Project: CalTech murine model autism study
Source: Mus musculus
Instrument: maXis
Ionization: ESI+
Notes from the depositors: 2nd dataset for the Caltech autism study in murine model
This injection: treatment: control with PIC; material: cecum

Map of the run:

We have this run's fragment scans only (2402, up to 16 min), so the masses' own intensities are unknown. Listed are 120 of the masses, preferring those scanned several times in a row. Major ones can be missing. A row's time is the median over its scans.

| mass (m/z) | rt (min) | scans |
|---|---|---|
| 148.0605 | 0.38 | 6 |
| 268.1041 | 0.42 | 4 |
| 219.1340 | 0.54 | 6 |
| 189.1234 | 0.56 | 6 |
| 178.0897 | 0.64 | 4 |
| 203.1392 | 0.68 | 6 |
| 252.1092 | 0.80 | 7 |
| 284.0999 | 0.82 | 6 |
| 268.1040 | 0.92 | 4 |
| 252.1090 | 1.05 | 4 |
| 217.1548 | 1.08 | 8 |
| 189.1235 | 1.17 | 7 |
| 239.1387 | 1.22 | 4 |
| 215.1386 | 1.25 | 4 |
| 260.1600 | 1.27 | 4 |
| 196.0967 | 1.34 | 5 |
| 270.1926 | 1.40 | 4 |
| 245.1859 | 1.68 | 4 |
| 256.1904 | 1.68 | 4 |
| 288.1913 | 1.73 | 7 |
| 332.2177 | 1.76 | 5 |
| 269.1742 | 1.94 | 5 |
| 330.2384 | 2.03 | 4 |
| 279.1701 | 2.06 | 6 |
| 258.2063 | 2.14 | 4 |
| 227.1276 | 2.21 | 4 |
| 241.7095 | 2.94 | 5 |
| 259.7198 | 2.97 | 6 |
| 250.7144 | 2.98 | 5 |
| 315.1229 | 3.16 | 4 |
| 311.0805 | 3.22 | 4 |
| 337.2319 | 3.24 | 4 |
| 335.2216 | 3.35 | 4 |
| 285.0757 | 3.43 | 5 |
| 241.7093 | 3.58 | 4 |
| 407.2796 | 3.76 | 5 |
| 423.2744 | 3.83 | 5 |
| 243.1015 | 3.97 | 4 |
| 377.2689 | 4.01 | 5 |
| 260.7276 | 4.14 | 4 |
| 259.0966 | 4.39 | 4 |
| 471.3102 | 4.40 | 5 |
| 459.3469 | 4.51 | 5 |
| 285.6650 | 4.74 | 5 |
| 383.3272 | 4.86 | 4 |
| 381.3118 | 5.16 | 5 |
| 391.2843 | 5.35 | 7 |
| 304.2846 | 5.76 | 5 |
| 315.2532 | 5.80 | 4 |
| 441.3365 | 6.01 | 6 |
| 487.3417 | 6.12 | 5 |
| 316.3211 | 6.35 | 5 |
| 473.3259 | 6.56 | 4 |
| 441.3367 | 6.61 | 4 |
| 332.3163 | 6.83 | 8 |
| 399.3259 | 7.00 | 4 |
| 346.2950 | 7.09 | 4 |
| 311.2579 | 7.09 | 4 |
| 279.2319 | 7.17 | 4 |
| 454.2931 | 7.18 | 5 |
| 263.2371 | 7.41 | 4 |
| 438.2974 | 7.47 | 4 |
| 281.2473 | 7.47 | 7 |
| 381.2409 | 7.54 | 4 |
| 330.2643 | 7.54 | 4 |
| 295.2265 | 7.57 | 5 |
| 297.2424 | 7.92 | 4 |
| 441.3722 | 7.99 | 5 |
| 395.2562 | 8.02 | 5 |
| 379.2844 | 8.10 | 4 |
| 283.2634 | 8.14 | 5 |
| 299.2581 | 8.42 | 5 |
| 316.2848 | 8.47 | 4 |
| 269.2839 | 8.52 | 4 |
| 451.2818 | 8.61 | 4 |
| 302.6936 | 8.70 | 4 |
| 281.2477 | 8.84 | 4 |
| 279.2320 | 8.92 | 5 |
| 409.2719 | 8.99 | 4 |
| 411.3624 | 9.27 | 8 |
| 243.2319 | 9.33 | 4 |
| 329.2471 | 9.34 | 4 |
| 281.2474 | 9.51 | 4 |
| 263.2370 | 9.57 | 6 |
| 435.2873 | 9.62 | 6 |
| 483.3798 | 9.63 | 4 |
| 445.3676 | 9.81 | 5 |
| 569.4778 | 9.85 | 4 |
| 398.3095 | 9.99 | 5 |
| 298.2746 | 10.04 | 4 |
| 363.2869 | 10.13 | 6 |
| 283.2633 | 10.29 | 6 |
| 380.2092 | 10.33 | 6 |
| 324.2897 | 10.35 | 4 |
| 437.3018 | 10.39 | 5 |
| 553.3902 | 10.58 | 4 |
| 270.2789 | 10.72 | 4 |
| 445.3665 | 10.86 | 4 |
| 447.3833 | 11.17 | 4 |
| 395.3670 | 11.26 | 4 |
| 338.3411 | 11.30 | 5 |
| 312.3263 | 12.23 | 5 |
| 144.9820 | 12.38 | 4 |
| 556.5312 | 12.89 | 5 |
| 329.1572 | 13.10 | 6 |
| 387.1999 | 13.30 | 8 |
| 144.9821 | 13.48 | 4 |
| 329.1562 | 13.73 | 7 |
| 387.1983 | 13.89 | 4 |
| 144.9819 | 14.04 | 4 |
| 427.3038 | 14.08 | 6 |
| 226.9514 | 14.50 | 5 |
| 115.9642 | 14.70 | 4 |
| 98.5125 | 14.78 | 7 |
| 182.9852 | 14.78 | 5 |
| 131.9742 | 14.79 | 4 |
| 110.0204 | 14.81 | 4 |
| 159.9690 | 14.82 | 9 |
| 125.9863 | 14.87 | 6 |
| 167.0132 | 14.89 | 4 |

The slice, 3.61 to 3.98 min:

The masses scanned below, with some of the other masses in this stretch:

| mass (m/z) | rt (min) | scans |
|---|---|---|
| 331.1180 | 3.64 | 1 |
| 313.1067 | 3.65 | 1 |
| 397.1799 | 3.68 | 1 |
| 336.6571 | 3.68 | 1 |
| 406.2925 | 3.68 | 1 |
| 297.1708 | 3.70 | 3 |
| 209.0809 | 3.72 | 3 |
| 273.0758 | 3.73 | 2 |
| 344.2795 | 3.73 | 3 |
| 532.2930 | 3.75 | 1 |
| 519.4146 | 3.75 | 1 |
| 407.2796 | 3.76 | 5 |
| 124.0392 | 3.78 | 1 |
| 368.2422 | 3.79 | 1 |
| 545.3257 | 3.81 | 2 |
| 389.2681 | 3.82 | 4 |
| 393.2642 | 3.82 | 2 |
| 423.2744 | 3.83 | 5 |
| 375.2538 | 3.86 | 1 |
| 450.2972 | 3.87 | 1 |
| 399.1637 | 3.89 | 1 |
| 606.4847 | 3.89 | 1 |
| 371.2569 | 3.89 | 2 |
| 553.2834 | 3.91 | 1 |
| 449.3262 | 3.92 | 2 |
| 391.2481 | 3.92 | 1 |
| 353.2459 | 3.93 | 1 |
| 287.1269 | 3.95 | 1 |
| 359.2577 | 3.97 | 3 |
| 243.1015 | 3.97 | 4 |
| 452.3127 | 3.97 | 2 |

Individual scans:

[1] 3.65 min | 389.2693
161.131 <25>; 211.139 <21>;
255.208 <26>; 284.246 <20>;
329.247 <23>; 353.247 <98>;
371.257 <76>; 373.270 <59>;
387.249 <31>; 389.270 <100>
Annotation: Ion formula C24H37O4+; adduct and structure open.

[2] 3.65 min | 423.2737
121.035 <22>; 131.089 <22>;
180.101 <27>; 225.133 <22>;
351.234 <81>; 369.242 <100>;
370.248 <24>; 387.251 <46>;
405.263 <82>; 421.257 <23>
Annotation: Mass differences fit H2O to 405.263, 2 H2O to 387.251, 3 H2O to 369.242.

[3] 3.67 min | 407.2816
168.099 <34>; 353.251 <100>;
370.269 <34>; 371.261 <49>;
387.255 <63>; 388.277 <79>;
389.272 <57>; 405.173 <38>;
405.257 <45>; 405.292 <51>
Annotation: Mass differences fit H2O to 389.272, 2 H2O to 371.261, 3 H2O to 353.251.

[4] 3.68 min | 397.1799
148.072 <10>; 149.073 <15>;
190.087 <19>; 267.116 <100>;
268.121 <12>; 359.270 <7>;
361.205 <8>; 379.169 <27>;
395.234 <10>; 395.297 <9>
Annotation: Likely formula C19H28N2O5S ([M+H]+, ion C19H29N2O5S+). Estimated probability 0.91.
Ranked candidates for C19H28N2O5S [M+H]+: 22% CC(C)(CO)C(O)C(=O)NCCC(=O)NCCSC(=O)Cc1ccccc1 (in silico); 78% something else
Annotated peaks: m/z 149.073 C5H13N2OS+; m/z 190.087 C11H12NO2+; m/z 267.116 C13H19N2O2S+; m/z 379.169 C19H27N2O4S+ loss of H2O

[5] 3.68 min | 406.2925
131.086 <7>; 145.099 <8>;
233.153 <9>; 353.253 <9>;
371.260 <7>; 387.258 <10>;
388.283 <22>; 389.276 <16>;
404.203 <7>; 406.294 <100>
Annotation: Tentative composition C24H40NO4+. A better scan would help confirm this.

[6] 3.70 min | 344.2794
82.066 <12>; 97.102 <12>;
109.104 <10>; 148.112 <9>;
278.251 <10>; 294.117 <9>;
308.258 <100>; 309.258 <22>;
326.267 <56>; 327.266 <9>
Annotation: Ion formula C19H38NO4+; adduct and structure open. Estimated probability 1.00.
Annotated peaks: m/z 82.066 C5H8N+; m/z 97.102 C7H13+; m/z 148.112 C10H14N+; m/z 308.258 C19H34NO2+ loss of 2 H2O; m/z 326.267 C19H36NO3+ loss of H2O

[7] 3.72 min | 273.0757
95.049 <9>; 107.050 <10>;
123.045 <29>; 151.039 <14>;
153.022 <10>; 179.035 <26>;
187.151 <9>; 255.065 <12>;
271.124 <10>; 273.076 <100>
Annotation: Ion formula C15H13O5+; adduct and structure open.

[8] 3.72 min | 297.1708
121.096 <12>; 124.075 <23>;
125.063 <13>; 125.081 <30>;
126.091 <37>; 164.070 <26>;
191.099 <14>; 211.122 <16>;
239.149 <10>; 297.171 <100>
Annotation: Formula candidates: C17H21N4O+ 0.43.

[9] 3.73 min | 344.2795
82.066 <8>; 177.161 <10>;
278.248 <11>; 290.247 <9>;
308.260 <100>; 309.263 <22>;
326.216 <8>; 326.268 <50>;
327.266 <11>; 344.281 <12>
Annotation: Ion formula C19H38NO4+; adduct and structure open. Estimated probability 1.00.
Annotated peaks: m/z 82.066 C5H8N+; m/z 278.248 C18H32NO+; m/z 290.247 C19H32NO+ loss of 3 H2O; m/z 308.260 C19H34NO2+ loss of 2 H2O; m/z 326.268 C19H36NO3+ loss of H2O; m/z 344.281 precursor

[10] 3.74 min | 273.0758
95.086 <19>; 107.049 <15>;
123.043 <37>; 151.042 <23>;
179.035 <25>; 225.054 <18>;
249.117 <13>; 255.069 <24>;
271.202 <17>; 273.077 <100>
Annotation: Ion formula C15H13O5+; adduct and structure open.

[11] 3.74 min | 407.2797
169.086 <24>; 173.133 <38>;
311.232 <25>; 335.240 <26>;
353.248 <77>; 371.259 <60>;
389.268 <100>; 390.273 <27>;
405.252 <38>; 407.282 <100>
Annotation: Ion formula C24H39O5+; adduct and structure open. Estimated probability 1.00.
Annotated peaks: m/z 169.086 C9H13O3+; m/z 173.133 C13H17+; m/z 353.248 C24H33O2+ loss of 3 H2O; m/z 371.259 C24H35O3+ loss of 2 H2O; m/z 389.268 C24H37O4+ loss of H2O; m/z 407.282 precursor

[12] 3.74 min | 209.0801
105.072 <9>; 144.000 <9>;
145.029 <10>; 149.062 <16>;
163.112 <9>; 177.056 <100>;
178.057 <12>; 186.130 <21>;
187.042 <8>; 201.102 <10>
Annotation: Ion formula C11H13O4+; adduct and structure open.

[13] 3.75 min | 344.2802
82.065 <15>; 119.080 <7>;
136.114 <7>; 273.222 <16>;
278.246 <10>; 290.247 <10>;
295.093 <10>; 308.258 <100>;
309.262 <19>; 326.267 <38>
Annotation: Ion formula C19H38NO4+; adduct and structure open. Estimated probability 1.00.
Annotated peaks: m/z 82.065 C5H8N+; m/z 273.222 C19H29O+; m/z 278.246 C18H32NO+; m/z 290.247 C19H32NO+ loss of 3 H2O; m/z 308.258 C19H34NO2+ loss of 2 H2O; m/z 326.267 C19H36NO3+ loss of H2O

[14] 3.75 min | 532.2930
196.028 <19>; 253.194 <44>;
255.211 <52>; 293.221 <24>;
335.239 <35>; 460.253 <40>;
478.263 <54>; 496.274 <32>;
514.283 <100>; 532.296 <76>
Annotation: Likely formula C26H45NO8S ([M+H]+, ion C26H46NO8S+). Estimated probability 0.97.
Annotated peaks: m/z 196.028 C5H10NO5S+; m/z 253.194 C19H25+; m/z 255.211 C19H27+; m/z 460.253 C26H38NO4S+; m/z 478.263 C26H40NO5S+ loss of 3 H2O; m/z 496.274 C26H42NO6S+ loss of 2 H2O; m/z 514.283 C26H44NO7S+ loss of H2O; m/z 532.296 precursor

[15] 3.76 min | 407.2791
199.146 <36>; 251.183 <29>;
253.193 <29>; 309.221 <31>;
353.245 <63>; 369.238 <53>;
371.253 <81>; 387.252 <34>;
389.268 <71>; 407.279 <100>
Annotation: Ion formula C24H39O5+; adduct and structure open.

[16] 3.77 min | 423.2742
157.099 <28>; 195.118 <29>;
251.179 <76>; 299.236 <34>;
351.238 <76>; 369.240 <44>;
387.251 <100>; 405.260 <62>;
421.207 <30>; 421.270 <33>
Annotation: Mass differences fit 2 H2O to 387.251.

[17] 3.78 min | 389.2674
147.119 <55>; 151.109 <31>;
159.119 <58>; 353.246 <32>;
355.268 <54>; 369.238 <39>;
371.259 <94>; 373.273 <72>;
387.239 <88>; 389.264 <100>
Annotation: Mass differences fit H2O to 371.259, 2 H2O to 353.246.

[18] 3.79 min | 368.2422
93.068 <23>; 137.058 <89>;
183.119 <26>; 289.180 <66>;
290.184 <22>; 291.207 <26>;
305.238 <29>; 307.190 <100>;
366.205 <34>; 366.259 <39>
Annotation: Tentative composition C20H34NO5+.

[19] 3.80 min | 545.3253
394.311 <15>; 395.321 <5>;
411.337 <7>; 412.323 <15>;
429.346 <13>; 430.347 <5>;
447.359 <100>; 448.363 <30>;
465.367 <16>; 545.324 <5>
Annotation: Likely formula C27H48N2O7S ([M+H]+, ion C27H49N2O7S+). Estimated probability 0.89.
Ranked candidates for C27H48N2O7S [M+H]+: 17% CC(CCC(=O)NCCCN)C1CCC2C3C(O)CC4CC(OS(=O)(=O)O)CCC4(C)C3CC(O)C12C (in silico); 4% CC(CCC(=O)NCCCN)C1CCC2C3C(OS(=O)(=O)O)CC4CC(O)CCC4(C)C3CC(O)C12C (in silico); 79% something else
Annotated peaks: m/z 394.311 C24H44NOS+; m/z 411.337 C24H47N2OS+; m/z 412.323 C24H46NO2S+; m/z 447.359 C27H47N2O3+ loss of H2O4S; m/z 465.367 C27H49N2O4+ loss of SO3; m/z 545.324 precursor

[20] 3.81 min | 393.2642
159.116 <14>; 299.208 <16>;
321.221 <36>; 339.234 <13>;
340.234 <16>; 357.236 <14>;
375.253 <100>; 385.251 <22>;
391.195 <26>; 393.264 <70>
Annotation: Tentative composition C23H37O5+. Estimated probability 0.84.
Annotated peaks: m/z 159.116 C12H15+; m/z 321.221 C23H29O+; m/z 339.234 C23H31O2+ loss of 3 H2O; m/z 375.253 C23H35O4+ loss of H2O; m/z 393.264 precursor

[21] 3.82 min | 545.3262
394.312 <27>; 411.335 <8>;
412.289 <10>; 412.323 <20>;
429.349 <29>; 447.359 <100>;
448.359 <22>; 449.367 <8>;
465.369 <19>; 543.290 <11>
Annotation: Likely formula C27H48N2O7S ([M+H]+, ion C27H49N2O7S+). Estimated probability 0.85.
Ranked candidates for C27H48N2O7S [M+H]+: 17% CC(CCC(=O)NCCCN)C1CCC2C3C(O)CC4CC(OS(=O)(=O)O)CCC4(C)C3CC(O)C12C (in silico); 4% CC(CCC(=O)NCCCN)C1CCC2C3C(OS(=O)(=O)O)CC4CC(O)CCC4(C)C3CC(O)C12C (in silico); 79% something else
Annotated peaks: m/z 394.312 C24H44NOS+; m/z 412.289 C23H42NO3S+; m/z 412.323 C24H46NO2S+; m/z 429.349 C24H49N2O2S+; m/z 447.359 C27H47N2O3+ loss of H2O4S; m/z 465.369 C27H49N2O4+ loss of SO3

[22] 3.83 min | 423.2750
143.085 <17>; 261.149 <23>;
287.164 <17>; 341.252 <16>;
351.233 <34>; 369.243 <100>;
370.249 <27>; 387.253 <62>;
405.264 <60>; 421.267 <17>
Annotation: Likely formula C24H38O6 ([M+H]+, ion C24H39O6+). Estimated probability 0.91.
Ranked candidates for C24H38O6 [M+H]+: 26% CC(CCC(=O)O)C1CCC2C3C(O)CC4CC(O)CCC4(C)C3C(=O)C(O)C12C; 5% CC(CCC(=O)O)C1CCC2C3C(O)CC4CC(O)CCC4(C)C3CC(=O)OC12C; 69% something else
Annotated peaks: m/z 143.085 C11H11+; m/z 261.149 C16H21O3+; m/z 351.233 C24H31O2+; m/z 369.243 C24H33O3+ loss of 3 H2O; m/z 387.253 C24H35O4+ loss of 2 H2O; m/z 405.264 C24H37O5+ loss of H2O

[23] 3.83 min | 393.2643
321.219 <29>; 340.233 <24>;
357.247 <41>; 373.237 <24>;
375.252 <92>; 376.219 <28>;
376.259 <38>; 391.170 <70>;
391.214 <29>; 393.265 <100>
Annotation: Likely formula C23H36O5 ([M+H]+, ion C23H37O5+).

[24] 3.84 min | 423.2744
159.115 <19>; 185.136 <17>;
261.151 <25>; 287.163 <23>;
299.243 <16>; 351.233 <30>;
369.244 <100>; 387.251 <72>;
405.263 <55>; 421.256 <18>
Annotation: Likely formula C24H38O6 ([M+H]+, ion C24H39O6+). Estimated probability 0.92.
Ranked candidates for C24H38O6 [M+H]+: 26% CC(CCC(=O)O)C1CCC2C3C(O)CC4CC(O)CCC4(C)C3C(=O)C(O)C12C; 5% CC(CCC(=O)O)C1CCC2C3C(O)CC4CC(O)CCC4(C)C3CC(=O)OC12C; 69% something else
Annotated peaks: m/z 351.233 C24H31O2+; m/z 369.244 C24H33O3+ loss of 3 H2O; m/z 387.251 C24H35O4+ loss of 2 H2O; m/z 405.263 C24H37O5+ loss of H2O

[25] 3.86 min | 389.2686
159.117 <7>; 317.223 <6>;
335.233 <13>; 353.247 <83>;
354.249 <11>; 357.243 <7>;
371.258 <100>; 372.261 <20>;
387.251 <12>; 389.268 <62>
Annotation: Ion formula C24H37O4+; adduct and structure open. Estimated probability 1.00.
Annotated peaks: m/z 159.117 C12H15+; m/z 353.247 C24H33O2+ loss of 2 H2O; m/z 357.243 C23H33O3+ loss of CH4O; m/z 371.258 C24H35O3+ loss of H2O; m/z 389.268 precursor

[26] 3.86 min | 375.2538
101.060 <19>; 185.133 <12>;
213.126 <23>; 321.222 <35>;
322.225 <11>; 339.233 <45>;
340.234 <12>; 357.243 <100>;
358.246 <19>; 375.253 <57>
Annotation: Appears at about the same time as scan 23, and the two masses fit one molecule, C23H36O5, as [M+H]+ there and [M+H-H2O]+ here. The ion is then C23H35O4+.
Annotated peaks: m/z 101.060 C5H9O2+; m/z 185.133 C14H17+; m/z 213.126 C15H17O+; m/z 321.222 C23H29O+ loss of 3 H2O; m/z 339.233 C23H31O2+ loss of 2 H2O; m/z 357.243 C23H33O3+ loss of H2O; m/z 375.253 precursor

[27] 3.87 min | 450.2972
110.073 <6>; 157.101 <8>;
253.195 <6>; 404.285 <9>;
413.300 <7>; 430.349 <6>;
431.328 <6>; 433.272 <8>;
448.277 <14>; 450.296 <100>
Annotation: Mass differences fit NH3 to 433.272.

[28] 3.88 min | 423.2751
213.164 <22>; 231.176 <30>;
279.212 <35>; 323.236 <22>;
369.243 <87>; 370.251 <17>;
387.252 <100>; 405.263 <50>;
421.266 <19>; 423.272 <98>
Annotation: Likely formula C24H38O6 ([M+H]+, ion C24H39O6+). Estimated probability 0.84.
Ranked candidates for C24H38O6 [M+H]+: 12% CC(CC(O)C(=O)O)C1CCC2C3C(O)CC4CC(O)CCC4(C)C3CC(=O)C12C (in silico); 9% CC(CCC(=O)O)C1CCC2C3C(O)CC4CC(O)CCC4(C)C3C(=O)C(O)C12C; 79% something else
Annotated peaks: m/z 213.164 C16H21+; m/z 231.176 C16H23O+; m/z 279.212 C21H27+; m/z 323.236 C23H31O+; m/z 369.243 C24H33O3+ loss of 3 H2O; m/z 387.252 C24H35O4+ loss of 2 H2O; m/z 405.263 C24H37O5+ loss of H2O; m/z 423.272 precursor

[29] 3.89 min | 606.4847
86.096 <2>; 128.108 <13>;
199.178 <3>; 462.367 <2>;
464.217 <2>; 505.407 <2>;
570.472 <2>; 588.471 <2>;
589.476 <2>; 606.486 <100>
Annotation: Small ions: 128.108 C7H14NO+, 86.096 C5H12N+.

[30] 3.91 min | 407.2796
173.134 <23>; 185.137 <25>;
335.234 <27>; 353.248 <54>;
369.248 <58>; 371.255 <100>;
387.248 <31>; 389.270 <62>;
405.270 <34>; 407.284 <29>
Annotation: Ion formula C24H39O5+; adduct and structure open. Much of the strong signal is not assigned to this ion.

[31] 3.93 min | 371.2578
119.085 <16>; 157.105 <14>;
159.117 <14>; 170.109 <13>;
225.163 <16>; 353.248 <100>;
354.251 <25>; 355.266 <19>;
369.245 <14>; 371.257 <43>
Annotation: Ion formula C24H35O3+; adduct and structure open. Estimated probability 1.00.
Annotated peaks: m/z 119.085 C9H11+; m/z 159.117 C12H15+; m/z 225.163 C17H21+; m/z 353.248 C24H33O2+ loss of H2O; m/z 371.257 precursor

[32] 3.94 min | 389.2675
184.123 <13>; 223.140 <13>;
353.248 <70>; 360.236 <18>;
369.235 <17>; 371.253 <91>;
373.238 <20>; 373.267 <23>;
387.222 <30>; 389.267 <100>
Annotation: Tentative composition C24H37O4+.

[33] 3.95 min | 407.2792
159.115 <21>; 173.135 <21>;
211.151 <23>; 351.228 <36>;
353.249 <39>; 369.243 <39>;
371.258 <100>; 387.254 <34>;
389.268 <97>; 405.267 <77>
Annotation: Mass differences fit H2O to 389.268, 2 H2O to 371.258, 3 H2O to 353.249.

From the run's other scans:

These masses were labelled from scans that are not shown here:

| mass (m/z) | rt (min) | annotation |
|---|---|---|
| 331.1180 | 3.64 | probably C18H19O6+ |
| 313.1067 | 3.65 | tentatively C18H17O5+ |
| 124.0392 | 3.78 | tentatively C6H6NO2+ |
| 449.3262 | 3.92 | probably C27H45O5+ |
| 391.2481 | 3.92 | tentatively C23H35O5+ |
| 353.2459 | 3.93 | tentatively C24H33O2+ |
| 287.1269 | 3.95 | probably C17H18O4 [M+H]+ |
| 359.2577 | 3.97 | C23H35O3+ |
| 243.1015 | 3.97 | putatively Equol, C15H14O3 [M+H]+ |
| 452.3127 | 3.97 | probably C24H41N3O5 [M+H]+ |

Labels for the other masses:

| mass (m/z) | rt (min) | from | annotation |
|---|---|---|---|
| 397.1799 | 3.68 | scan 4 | probably C19H28N2O5S [M+H]+ |
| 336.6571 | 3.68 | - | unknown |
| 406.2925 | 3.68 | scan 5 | tentatively C24H40NO4+ |
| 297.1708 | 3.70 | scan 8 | unknown |
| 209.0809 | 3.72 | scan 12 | probably C11H13O4+ |
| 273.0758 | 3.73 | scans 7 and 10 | probably C15H13O5+ |
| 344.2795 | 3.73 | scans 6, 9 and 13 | C19H38NO4+ |
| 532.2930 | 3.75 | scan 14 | probably C26H45NO8S [M+H]+ |
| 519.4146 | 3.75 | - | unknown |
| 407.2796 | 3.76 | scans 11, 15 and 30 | C24H39O5+ |
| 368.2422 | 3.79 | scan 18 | tentatively C20H34NO5+ |
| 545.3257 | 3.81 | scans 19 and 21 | probably C27H48N2O7S [M+H]+ |
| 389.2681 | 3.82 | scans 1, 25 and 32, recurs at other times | probably C24H37O4+ (perhaps background, or a peak's tail) |
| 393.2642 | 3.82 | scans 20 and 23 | probably C23H36O5 [M+H]+ |
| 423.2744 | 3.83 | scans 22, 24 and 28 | probably C24H38O6 [M+H]+ |
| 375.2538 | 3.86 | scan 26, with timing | probably [M+H-H2O]+ of the molecule that gives 393.2642 (C23H36O5) |
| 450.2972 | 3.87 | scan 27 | unknown |
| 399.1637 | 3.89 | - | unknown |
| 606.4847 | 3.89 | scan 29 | unknown |
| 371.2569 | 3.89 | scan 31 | C24H35O3+ |
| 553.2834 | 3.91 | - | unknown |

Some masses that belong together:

- At 3.82 min, 2 masses probably come from one molecule, C23H36O5: 393.2642 [M+H]+ and 375.2538 [M+H-H2O]+.